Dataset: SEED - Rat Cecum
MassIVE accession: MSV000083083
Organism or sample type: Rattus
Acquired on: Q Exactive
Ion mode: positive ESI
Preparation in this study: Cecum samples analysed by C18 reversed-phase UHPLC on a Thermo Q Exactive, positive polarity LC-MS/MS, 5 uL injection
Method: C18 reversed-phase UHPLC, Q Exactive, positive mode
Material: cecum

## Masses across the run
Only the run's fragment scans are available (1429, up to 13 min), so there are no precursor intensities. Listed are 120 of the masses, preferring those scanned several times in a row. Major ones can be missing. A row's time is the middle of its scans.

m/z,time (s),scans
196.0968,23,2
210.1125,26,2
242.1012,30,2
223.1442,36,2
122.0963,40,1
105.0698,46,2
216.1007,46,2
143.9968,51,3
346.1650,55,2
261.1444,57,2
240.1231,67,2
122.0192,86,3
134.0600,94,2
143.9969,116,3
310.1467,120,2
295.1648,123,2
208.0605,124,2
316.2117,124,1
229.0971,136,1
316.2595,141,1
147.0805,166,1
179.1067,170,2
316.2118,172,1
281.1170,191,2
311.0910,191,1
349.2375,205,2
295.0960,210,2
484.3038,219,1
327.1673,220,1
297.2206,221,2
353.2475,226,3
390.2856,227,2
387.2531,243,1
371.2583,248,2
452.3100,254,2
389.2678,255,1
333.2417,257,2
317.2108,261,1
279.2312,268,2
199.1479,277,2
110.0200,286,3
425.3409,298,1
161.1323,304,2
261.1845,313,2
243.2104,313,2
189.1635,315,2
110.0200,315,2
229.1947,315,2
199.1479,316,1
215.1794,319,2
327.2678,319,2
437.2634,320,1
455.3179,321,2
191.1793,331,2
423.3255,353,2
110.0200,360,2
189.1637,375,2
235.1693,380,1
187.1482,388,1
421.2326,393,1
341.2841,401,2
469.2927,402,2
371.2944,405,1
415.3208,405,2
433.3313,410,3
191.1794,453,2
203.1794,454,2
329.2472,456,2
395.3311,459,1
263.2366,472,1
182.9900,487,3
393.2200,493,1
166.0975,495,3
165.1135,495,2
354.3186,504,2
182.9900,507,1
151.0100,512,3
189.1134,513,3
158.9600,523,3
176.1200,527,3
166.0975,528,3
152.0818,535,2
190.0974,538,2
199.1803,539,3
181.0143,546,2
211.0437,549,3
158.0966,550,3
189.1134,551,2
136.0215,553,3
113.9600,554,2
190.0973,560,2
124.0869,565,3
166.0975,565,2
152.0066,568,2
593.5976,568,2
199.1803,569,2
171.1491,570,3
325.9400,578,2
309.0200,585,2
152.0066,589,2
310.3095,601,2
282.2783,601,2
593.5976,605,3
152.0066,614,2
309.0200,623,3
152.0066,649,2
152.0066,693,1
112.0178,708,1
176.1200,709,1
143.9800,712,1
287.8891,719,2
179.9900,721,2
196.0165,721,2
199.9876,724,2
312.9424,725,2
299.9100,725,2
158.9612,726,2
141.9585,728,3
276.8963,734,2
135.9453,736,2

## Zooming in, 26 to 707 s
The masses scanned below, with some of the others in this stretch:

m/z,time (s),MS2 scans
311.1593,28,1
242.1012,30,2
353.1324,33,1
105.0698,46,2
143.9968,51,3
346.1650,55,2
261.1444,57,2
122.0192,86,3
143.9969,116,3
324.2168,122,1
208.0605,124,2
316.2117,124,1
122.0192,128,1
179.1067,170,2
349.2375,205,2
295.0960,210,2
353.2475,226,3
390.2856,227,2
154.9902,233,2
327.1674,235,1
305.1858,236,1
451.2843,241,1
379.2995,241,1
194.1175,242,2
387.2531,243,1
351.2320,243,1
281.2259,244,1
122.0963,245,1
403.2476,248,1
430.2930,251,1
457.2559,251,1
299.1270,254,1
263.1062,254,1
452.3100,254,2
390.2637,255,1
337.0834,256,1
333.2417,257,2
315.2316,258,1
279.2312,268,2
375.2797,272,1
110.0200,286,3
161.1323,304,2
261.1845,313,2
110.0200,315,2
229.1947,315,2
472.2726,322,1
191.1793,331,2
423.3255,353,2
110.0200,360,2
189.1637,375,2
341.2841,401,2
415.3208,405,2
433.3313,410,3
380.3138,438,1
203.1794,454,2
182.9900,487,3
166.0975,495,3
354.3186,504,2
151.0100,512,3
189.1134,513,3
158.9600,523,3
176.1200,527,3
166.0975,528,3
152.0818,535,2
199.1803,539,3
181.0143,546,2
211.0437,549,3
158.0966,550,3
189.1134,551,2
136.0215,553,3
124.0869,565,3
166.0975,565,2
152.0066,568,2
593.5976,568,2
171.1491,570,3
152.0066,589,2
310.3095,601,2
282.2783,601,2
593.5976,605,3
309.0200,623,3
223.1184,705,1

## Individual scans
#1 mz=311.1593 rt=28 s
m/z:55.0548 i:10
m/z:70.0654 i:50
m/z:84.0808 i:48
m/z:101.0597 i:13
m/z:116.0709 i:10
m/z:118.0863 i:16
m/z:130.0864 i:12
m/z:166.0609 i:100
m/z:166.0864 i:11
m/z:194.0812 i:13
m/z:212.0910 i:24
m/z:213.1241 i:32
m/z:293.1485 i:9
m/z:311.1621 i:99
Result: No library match. No formula scored well. By mass alone: 130.0864 C6H12NO2+, 118.0863 C5H12NO2+, 116.0709 C5H10NO2+, 101.0597 C5H9O2+, 84.0808 C5H10N+, 70.0654 C4H8N+, 55.0548 C4H7+.

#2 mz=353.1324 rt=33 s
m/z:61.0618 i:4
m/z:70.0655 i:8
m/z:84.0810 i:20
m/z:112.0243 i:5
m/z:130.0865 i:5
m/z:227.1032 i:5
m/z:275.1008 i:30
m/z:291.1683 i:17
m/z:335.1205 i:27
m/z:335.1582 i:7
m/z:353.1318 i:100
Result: Best ion formula, uncertain: C14H22N2NaO7+. Another ion of the same compound would help confirm this.
Annotated peaks:
- 353.1318 = C14H22N2NaO7+ (precursor)
- 335.1205 = C14H20N2NaO6+
- 275.1008 = C12H16N2NaO4+
- 130.0865 = C6H12NO2+
- 112.0243 = CH6NO5+
- 84.0810 = C5H10N+
- 70.0655 = C4H8N+

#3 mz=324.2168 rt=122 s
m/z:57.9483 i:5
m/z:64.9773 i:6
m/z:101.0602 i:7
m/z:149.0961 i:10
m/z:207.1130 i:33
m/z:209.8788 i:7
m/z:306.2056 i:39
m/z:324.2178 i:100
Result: Best ion formula, uncertain: C18H30NO4+. This scan alone may not settle the call.
Structure candidates for C18H29NO4 [M+H]+, most likely first:
- CCC(O)c1ccc(OCC(O)CN2CCCCC2)c(OC)c1, p=0.17
- not listed, p=0.83
Annotated peaks:
- 324.2178 = C18H30NO4+ (precursor)
- 306.2056 = C18H28NO3+
- 149.0961 = C10H13O+
- 101.0602 = C5H9O2+

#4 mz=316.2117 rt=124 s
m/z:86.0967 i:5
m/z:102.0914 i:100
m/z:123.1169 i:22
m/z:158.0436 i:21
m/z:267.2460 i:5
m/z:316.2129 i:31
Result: Best ion formula, uncertain: C16H30NO5+. This scan alone may not settle the call.
Annotated peaks:
- 316.2129 = C16H30NO5+ (precursor)
- 123.1169 = C9H15+
- 102.0914 = C5H12NO+
- 86.0967 = C5H12N+

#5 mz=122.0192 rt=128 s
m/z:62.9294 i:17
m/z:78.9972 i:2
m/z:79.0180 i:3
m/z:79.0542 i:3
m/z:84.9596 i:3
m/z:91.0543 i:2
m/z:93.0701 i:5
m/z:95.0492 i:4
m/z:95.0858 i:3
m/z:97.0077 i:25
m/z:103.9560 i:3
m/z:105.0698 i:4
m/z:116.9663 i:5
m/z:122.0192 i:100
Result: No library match. No formula scored well.

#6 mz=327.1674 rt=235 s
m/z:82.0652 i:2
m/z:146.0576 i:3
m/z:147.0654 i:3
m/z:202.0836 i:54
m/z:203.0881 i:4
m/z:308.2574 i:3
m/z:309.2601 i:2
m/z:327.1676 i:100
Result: Likely formula C17H24N2O3 ([M+Na]+, ion C17H24N2NaO3+). This scan alone may not settle the call.
Annotated peaks:
- 327.1676 = C17H24N2NaO3+ (precursor)
- 202.0836 = C10H13NNaO2+
- 146.0576 = C7H9NNaO+
- 82.0652 = C5H8N+

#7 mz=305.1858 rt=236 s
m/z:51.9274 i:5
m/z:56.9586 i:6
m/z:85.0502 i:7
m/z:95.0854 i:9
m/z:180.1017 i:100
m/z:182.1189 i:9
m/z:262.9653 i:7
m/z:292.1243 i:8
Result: Elutes with scan 6, and together they fit one molecule, C17H24N2O3, as [M+Na]+ there and [M+H]+ here. That would make the ion C17H25N2O3+.
Annotated peaks:
- 180.1017 = C10H14NO2+
- 95.0854 = C7H11+

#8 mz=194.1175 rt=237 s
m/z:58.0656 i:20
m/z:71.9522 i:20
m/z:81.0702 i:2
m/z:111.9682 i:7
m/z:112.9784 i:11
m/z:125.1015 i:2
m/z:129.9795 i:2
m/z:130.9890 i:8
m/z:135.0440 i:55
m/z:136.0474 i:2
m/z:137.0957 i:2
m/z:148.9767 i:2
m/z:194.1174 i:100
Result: Likely formula C11H16NO2 ([M]+, ion C11H16NO2+).
Structure candidates for C11H16NO2 [M]+, most likely first:
- (4-carboxyphenyl)methyl-trimethylazanium, C[N+](C)(C)Cc1ccc(C(=O)O)cc1, p=0.48
- (3-carboxyphenyl)methyl-trimethylazanium, C[N+](C)(C)Cc1cccc(C(=O)O)c1, p=0.03
- not listed, p=0.49
Annotated peaks:
- 194.1174 = C11H16NO2+ (precursor)
- 137.0957 = C9H13O+
- 135.0440 = C8H7O2+
- 58.0656 = C3H8N+

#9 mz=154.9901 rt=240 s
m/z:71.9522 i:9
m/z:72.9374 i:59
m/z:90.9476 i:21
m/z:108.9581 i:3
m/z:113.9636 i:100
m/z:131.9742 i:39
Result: Reads as inorganic or metal-containing ion.

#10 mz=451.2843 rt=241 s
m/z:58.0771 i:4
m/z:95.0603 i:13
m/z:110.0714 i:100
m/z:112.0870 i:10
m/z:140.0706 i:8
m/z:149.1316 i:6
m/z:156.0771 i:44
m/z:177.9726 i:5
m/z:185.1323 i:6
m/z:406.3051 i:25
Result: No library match. No formula scored well. By mass alone: 140.0706 C7H10NO2+, 112.0870 C5H10N3+, 110.0714 C5H8N3+, 95.0603 C5H7N2+.

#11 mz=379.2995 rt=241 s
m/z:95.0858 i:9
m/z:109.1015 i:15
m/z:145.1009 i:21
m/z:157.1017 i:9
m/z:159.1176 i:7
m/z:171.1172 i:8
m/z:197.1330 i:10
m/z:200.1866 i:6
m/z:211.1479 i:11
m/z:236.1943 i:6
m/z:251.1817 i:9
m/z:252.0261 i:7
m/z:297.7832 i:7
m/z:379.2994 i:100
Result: Best ion formula, uncertain: C27H39O+.
Structure candidates for C27H38O [M+H]+, most likely first:
- CC=CC=C(COCc1ccc(C)cc1)C(C)C=CC(C)C(C)=CC=C(C)C, p=0.13
- C=C(C(=C)C(C)C1(C)COC1)C1CC(C)C(C(=C)Cc2ccc(C)c(C)c2)C1, p=0.05
- C=C=CC=CC(CC)C1=CCC2C3CC=C4CC(O)CCC4(C)C3CCC12C, p=0.04
- not listed, p=0.78
Annotated peaks:
- 379.2994 = C27H39O+ (precursor)
- 211.1479 = C16H19+
- 197.1330 = C15H17+
- 171.1172 = C13H15+
- 159.1176 = C12H15+
- 157.1017 = C12H13+
- 145.1009 = C11H13+
- 109.1015 = C8H13+
- 95.0858 = C7H11+

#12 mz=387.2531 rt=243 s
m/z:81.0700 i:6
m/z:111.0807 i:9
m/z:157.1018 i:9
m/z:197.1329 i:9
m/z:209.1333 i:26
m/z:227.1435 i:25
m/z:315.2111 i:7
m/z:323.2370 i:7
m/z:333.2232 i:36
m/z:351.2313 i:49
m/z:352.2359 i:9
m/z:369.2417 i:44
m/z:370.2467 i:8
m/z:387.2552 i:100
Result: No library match. No formula scored well. Neutral losses: H2O to 369.2417, 2 H2O to 351.2313, CH2O2 + H2O to 323.2370. By mass alone: 157.1018 C12H13+, 111.0807 C7H11O+, 81.0700 C6H9+.

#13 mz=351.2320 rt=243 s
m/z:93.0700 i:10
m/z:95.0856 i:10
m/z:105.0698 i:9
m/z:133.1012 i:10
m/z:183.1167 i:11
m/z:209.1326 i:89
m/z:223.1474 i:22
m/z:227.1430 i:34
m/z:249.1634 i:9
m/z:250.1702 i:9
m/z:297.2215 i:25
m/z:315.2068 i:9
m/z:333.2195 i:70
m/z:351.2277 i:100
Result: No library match. No formula scored well. By mass alone: 133.1012 C10H13+, 105.0698 C8H9+, 95.0856 C7H11+, 93.0700 C7H9+.

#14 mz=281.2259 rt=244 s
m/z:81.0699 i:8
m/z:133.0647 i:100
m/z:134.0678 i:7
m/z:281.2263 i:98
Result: Ion formula C21H29+; adduct and structure open. This scan alone may not settle the call.

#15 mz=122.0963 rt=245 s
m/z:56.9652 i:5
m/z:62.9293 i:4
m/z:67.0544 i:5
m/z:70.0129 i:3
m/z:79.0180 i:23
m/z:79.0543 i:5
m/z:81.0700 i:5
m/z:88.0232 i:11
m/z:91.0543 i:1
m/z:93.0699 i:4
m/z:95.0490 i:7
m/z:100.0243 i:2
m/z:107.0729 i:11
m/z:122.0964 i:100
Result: Likely formula C8H11N ([M+H]+, ion C8H12N+).

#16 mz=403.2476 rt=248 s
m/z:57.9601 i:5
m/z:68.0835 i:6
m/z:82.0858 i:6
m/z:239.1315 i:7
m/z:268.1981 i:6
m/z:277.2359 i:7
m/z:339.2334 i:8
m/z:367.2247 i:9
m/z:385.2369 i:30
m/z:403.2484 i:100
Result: Ion formula C24H35O5+; adduct and structure open.

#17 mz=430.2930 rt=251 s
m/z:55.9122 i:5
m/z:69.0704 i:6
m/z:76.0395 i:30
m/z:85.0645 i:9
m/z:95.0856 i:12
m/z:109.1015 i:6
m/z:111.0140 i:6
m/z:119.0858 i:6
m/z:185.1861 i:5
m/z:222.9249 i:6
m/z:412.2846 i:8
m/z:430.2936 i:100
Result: Best ion formula, uncertain: C26H40NO4+. This scan alone may not settle the call.
Structure candidates for C26H43NO6 [M+H-2H2O]+, most likely first:
- glycohyocholic acid, CC(CCC(=O)NCC(=O)O)C1CCC2C3C(O)C(O)C4CC(O)CCC4(C)C3CCC12C, p=0.47
- not listed, p=0.53
Annotated peaks:
- 430.2936 = C26H40NO4+ (precursor)
- 412.2846 = C26H38NO3+
- 119.0858 = C9H11+
- 109.1015 = C8H13+
- 95.0856 = C7H11+
- 85.0645 = C5H9O+
- 76.0395 = C2H6NO2+
- 69.0704 = C5H9+

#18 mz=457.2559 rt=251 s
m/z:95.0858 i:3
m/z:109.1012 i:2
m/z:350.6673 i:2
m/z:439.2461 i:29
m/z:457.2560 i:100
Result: Best ion formula, uncertain: C25H38NaO6+.
Annotated peaks:
- 457.2560 = C25H38NaO6+ (precursor)
- 439.2461 = C25H36NaO5+
- 109.1012 = C8H13+
- 95.0858 = C7H11+

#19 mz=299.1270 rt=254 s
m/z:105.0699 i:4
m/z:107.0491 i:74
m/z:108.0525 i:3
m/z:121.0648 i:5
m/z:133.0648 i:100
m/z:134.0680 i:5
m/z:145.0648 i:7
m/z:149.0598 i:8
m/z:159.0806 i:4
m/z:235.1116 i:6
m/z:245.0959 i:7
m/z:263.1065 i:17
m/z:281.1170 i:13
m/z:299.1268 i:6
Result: C18H18O4, seen as [M+H]+. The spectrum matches Enterolactone, C1(Cc2cccc(O)c2)COC(=O)C1Cc1cccc(O)c1 (MSI level 2). Compound class: Lignans, neolignans and related compounds > Furanoid lignans.
Annotated peaks:
- 299.1268 = C18H19O4+ (precursor)
- 281.1170 = C18H17O3+
- 263.1065 = C18H15O2+
- 245.0959 = C18H13O+
- 235.1116 = C17H15O+
- 159.0806 = C11H11O+
- 149.0598 = C9H9O2+
- 145.0648 = C10H9O+
- 133.0648 = C9H9O+
- 121.0648 = C8H9O+
- 107.0491 = C7H7O+ from *Cc1cccc(O)c1
- 105.0699 = C8H9+

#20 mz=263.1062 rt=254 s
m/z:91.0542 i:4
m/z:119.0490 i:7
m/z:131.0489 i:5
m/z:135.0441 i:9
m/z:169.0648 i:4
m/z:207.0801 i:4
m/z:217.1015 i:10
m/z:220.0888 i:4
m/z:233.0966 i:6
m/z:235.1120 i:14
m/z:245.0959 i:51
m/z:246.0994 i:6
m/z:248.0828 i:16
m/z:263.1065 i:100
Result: Elutes with scan 19, and together they fit one molecule, C18H18O4, as [M+H]+ there and [M+H-2H2O]+ here. So this ion is probably C18H15O2+.
Annotated peaks:
- 263.1065 = C18H15O2+ (precursor)
- 248.0828 = C17H12O2+•
- 245.0959 = C18H13O+
- 235.1120 = C17H15O+
- 233.0966 = C17H13O+
- 217.1015 = C17H13+
- 207.0801 = C15H11O+
- 169.0648 = C12H9O+
- 135.0441 = C8H7O2+
- 131.0489 = C9H7O+
- 119.0490 = C8H7O+
- 91.0542 = C7H7+

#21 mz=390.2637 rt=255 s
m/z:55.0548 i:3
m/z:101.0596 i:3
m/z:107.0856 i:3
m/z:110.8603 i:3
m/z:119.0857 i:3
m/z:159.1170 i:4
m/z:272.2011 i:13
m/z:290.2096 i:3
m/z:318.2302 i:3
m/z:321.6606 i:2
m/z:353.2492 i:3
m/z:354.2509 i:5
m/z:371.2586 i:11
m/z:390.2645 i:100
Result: Best ion formula, uncertain: C23H36NO4+.

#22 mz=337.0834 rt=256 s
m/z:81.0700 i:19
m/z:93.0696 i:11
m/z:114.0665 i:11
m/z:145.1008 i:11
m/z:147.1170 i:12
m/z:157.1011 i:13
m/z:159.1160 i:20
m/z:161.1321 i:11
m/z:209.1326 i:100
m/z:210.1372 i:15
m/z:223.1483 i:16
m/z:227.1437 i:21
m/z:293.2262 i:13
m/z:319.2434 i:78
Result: Elutes with scan 19, and the two masses fit one molecule, C18H18O4, as [M+H]+ there and [M+K]+ here. [M+K]+ of C18H18O4, probably Enterolactone, O=C1OCC(Cc2cccc(O)c2)C1Cc1cccc(O)c1. Likely class: Furanoid lignans. Another ion of the same compound would help confirm this.
Annotated peaks:
- 209.1326 = C16H17+
- 159.1160 = C12H15+
- 157.1011 = C12H13+
- 147.1170 = C11H15+
- 145.1008 = C11H13+
- 93.0696 = C7H9+
- 81.0700 = C6H9+

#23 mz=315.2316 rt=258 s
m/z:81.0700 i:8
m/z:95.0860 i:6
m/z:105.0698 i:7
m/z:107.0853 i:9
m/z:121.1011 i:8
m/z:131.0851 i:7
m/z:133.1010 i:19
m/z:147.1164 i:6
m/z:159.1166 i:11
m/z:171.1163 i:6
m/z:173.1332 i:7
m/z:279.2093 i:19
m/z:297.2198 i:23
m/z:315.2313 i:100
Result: Ion formula C21H31O2+; adduct and structure open.
Annotated peaks:
- 315.2313 = C21H31O2+ (precursor)
- 173.1332 = C13H17+
- 171.1163 = C13H15+
- 159.1166 = C12H15+
- 147.1164 = C11H15+
- 133.1010 = C10H13+
- 131.0851 = C10H11+
- 121.1011 = C9H13+
- 107.0853 = C8H11+
- 105.0698 = C8H9+
- 95.0860 = C7H11+
- 81.0700 = C6H9+

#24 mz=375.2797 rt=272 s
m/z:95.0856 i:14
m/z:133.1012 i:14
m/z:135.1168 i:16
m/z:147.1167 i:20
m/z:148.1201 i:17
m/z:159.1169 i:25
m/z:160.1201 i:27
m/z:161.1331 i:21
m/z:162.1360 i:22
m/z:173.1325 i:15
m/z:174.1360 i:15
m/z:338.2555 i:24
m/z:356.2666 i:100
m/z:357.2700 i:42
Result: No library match. No formula scored well. By mass alone: 173.1325 C13H17+, 161.1331 C12H17+, 159.1169 C12H15+, 147.1167 C11H15+, 135.1168 C10H15+, 133.1012 C10H13+, 95.0856 C7H11+.

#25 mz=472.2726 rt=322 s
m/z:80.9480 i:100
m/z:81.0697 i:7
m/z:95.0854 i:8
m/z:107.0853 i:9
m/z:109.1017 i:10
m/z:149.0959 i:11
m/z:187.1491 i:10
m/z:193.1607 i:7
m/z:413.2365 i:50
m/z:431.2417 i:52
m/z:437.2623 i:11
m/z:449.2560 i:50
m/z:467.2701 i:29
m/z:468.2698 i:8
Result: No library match. No formula scored well. By mass alone: 149.0959 C10H13O+, 109.1017 C8H13+, 107.0853 C8H11+, 95.0854 C7H11+, 81.0697 C6H9+.

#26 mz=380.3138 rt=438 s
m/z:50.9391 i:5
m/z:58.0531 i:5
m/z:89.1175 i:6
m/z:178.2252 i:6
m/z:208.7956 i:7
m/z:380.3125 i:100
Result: Best ion formula, uncertain: C21H43NNaO3+. Another ion of the same compound would help confirm this.

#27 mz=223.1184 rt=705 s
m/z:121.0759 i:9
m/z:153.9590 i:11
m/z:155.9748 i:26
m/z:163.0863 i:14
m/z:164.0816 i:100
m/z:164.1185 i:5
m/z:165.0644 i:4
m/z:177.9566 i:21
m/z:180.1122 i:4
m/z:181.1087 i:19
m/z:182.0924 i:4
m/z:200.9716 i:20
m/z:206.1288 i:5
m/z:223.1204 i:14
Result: Best ion formula, uncertain: C10H15N4O2+.
Annotated peaks:
- 223.1204 = C10H15N4O2+ (precursor)
- 182.0924 = C8H12N3O2+
- 181.1087 = C8H13N4O+
- 180.1122 = C9H14N3O+
- 164.1185 = C9H14N3+
- 164.0816 = C8H10N3O+
- 163.0863 = C9H11N2O+
- 121.0759 = C7H9N2+

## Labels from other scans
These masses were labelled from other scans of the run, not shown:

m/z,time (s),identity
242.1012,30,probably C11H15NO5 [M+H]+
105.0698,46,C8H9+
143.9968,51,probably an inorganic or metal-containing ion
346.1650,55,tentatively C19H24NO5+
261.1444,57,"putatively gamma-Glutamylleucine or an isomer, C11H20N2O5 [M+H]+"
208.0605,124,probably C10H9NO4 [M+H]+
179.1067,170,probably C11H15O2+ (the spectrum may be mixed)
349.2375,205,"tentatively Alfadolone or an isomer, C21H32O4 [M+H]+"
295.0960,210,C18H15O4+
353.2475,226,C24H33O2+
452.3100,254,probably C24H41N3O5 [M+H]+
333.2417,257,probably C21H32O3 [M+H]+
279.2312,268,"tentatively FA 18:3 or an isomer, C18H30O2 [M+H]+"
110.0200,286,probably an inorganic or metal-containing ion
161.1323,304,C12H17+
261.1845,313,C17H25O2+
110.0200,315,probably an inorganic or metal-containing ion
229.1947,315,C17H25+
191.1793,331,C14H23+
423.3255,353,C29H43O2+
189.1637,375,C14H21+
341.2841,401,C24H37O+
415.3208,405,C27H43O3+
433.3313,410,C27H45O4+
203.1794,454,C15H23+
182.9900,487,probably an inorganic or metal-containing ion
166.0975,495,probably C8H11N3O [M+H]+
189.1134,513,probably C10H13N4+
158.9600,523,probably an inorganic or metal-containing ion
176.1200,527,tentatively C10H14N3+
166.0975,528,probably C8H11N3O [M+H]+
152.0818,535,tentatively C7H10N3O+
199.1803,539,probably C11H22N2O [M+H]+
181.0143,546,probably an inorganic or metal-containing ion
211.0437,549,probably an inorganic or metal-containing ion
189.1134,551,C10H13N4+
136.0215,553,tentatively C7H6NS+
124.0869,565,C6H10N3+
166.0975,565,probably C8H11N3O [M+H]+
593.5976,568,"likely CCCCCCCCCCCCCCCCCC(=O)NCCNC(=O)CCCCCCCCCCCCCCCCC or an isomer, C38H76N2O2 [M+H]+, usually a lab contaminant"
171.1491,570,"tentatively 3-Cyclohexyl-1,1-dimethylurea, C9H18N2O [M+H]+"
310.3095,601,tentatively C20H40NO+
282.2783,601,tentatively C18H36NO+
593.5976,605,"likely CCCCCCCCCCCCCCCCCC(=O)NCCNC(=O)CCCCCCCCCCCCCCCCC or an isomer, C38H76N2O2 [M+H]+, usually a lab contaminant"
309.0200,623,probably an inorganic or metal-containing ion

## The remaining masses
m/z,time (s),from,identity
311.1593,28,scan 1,unlabelled
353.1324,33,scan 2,tentatively C14H22N2NaO7+
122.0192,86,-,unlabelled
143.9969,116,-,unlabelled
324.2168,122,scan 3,tentatively C18H30NO4+
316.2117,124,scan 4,tentatively C16H30NO5+
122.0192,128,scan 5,unlabelled
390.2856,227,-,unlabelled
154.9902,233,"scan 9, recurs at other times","probably an inorganic or metal-containing ion (perhaps background, or a peak's tail)"
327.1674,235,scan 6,probably C17H24N2O3 [M+Na]+
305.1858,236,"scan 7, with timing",probably [M+H]+ of the molecule that gives 327.1674 (C17H24N2O3)
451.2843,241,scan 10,unlabelled
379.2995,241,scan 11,tentatively C27H39O+
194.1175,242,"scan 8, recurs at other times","probably C11H16NO2 [M]+ (perhaps background, or a peak's tail)"
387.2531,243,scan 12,unlabelled
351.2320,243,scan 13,unlabelled
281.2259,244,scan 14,probably C21H29+
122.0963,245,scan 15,probably C8H11N [M+H]+
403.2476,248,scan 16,probably C24H35O5+
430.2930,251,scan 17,tentatively C26H40NO4+
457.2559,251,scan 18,tentatively C25H38NaO6+
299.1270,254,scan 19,"putatively Enterolactone, C18H18O4 [M+H]+"
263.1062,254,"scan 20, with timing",probably [M+H-2H2O]+ of the molecule that gives 299.1270 (putatively Enterolactone)
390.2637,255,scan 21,tentatively C23H36NO4+
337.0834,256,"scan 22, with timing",probably [M+K]+ of the molecule that gives 299.1270 (putatively Enterolactone)
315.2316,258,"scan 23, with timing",probably [M+H-H2O]+ of the molecule that gives 333.2417 (C21H32O3)
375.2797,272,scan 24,unlabelled
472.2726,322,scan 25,unlabelled
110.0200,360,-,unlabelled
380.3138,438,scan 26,tentatively C21H43NNaO3+
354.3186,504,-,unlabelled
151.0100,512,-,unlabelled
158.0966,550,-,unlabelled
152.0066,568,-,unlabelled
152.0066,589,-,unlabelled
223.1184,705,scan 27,tentatively C10H15N4O2+

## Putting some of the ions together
- At 235 s, 2 masses probably come from one molecule, C17H24N2O3: 327.1674 [M+Na]+ and 305.1858 [M+H]+.
- At 254 s, 3 masses probably come from one molecule, putatively Enterolactone (C18H18O4): 299.1270 [M+H]+, 337.0834 [M+K]+ and 263.1062 [M+H-2H2O]+.
- At 257 s, 2 masses probably come from one molecule, C21H32O3: 333.2417 [M+H]+ and 315.2316 [M+H-H2O]+.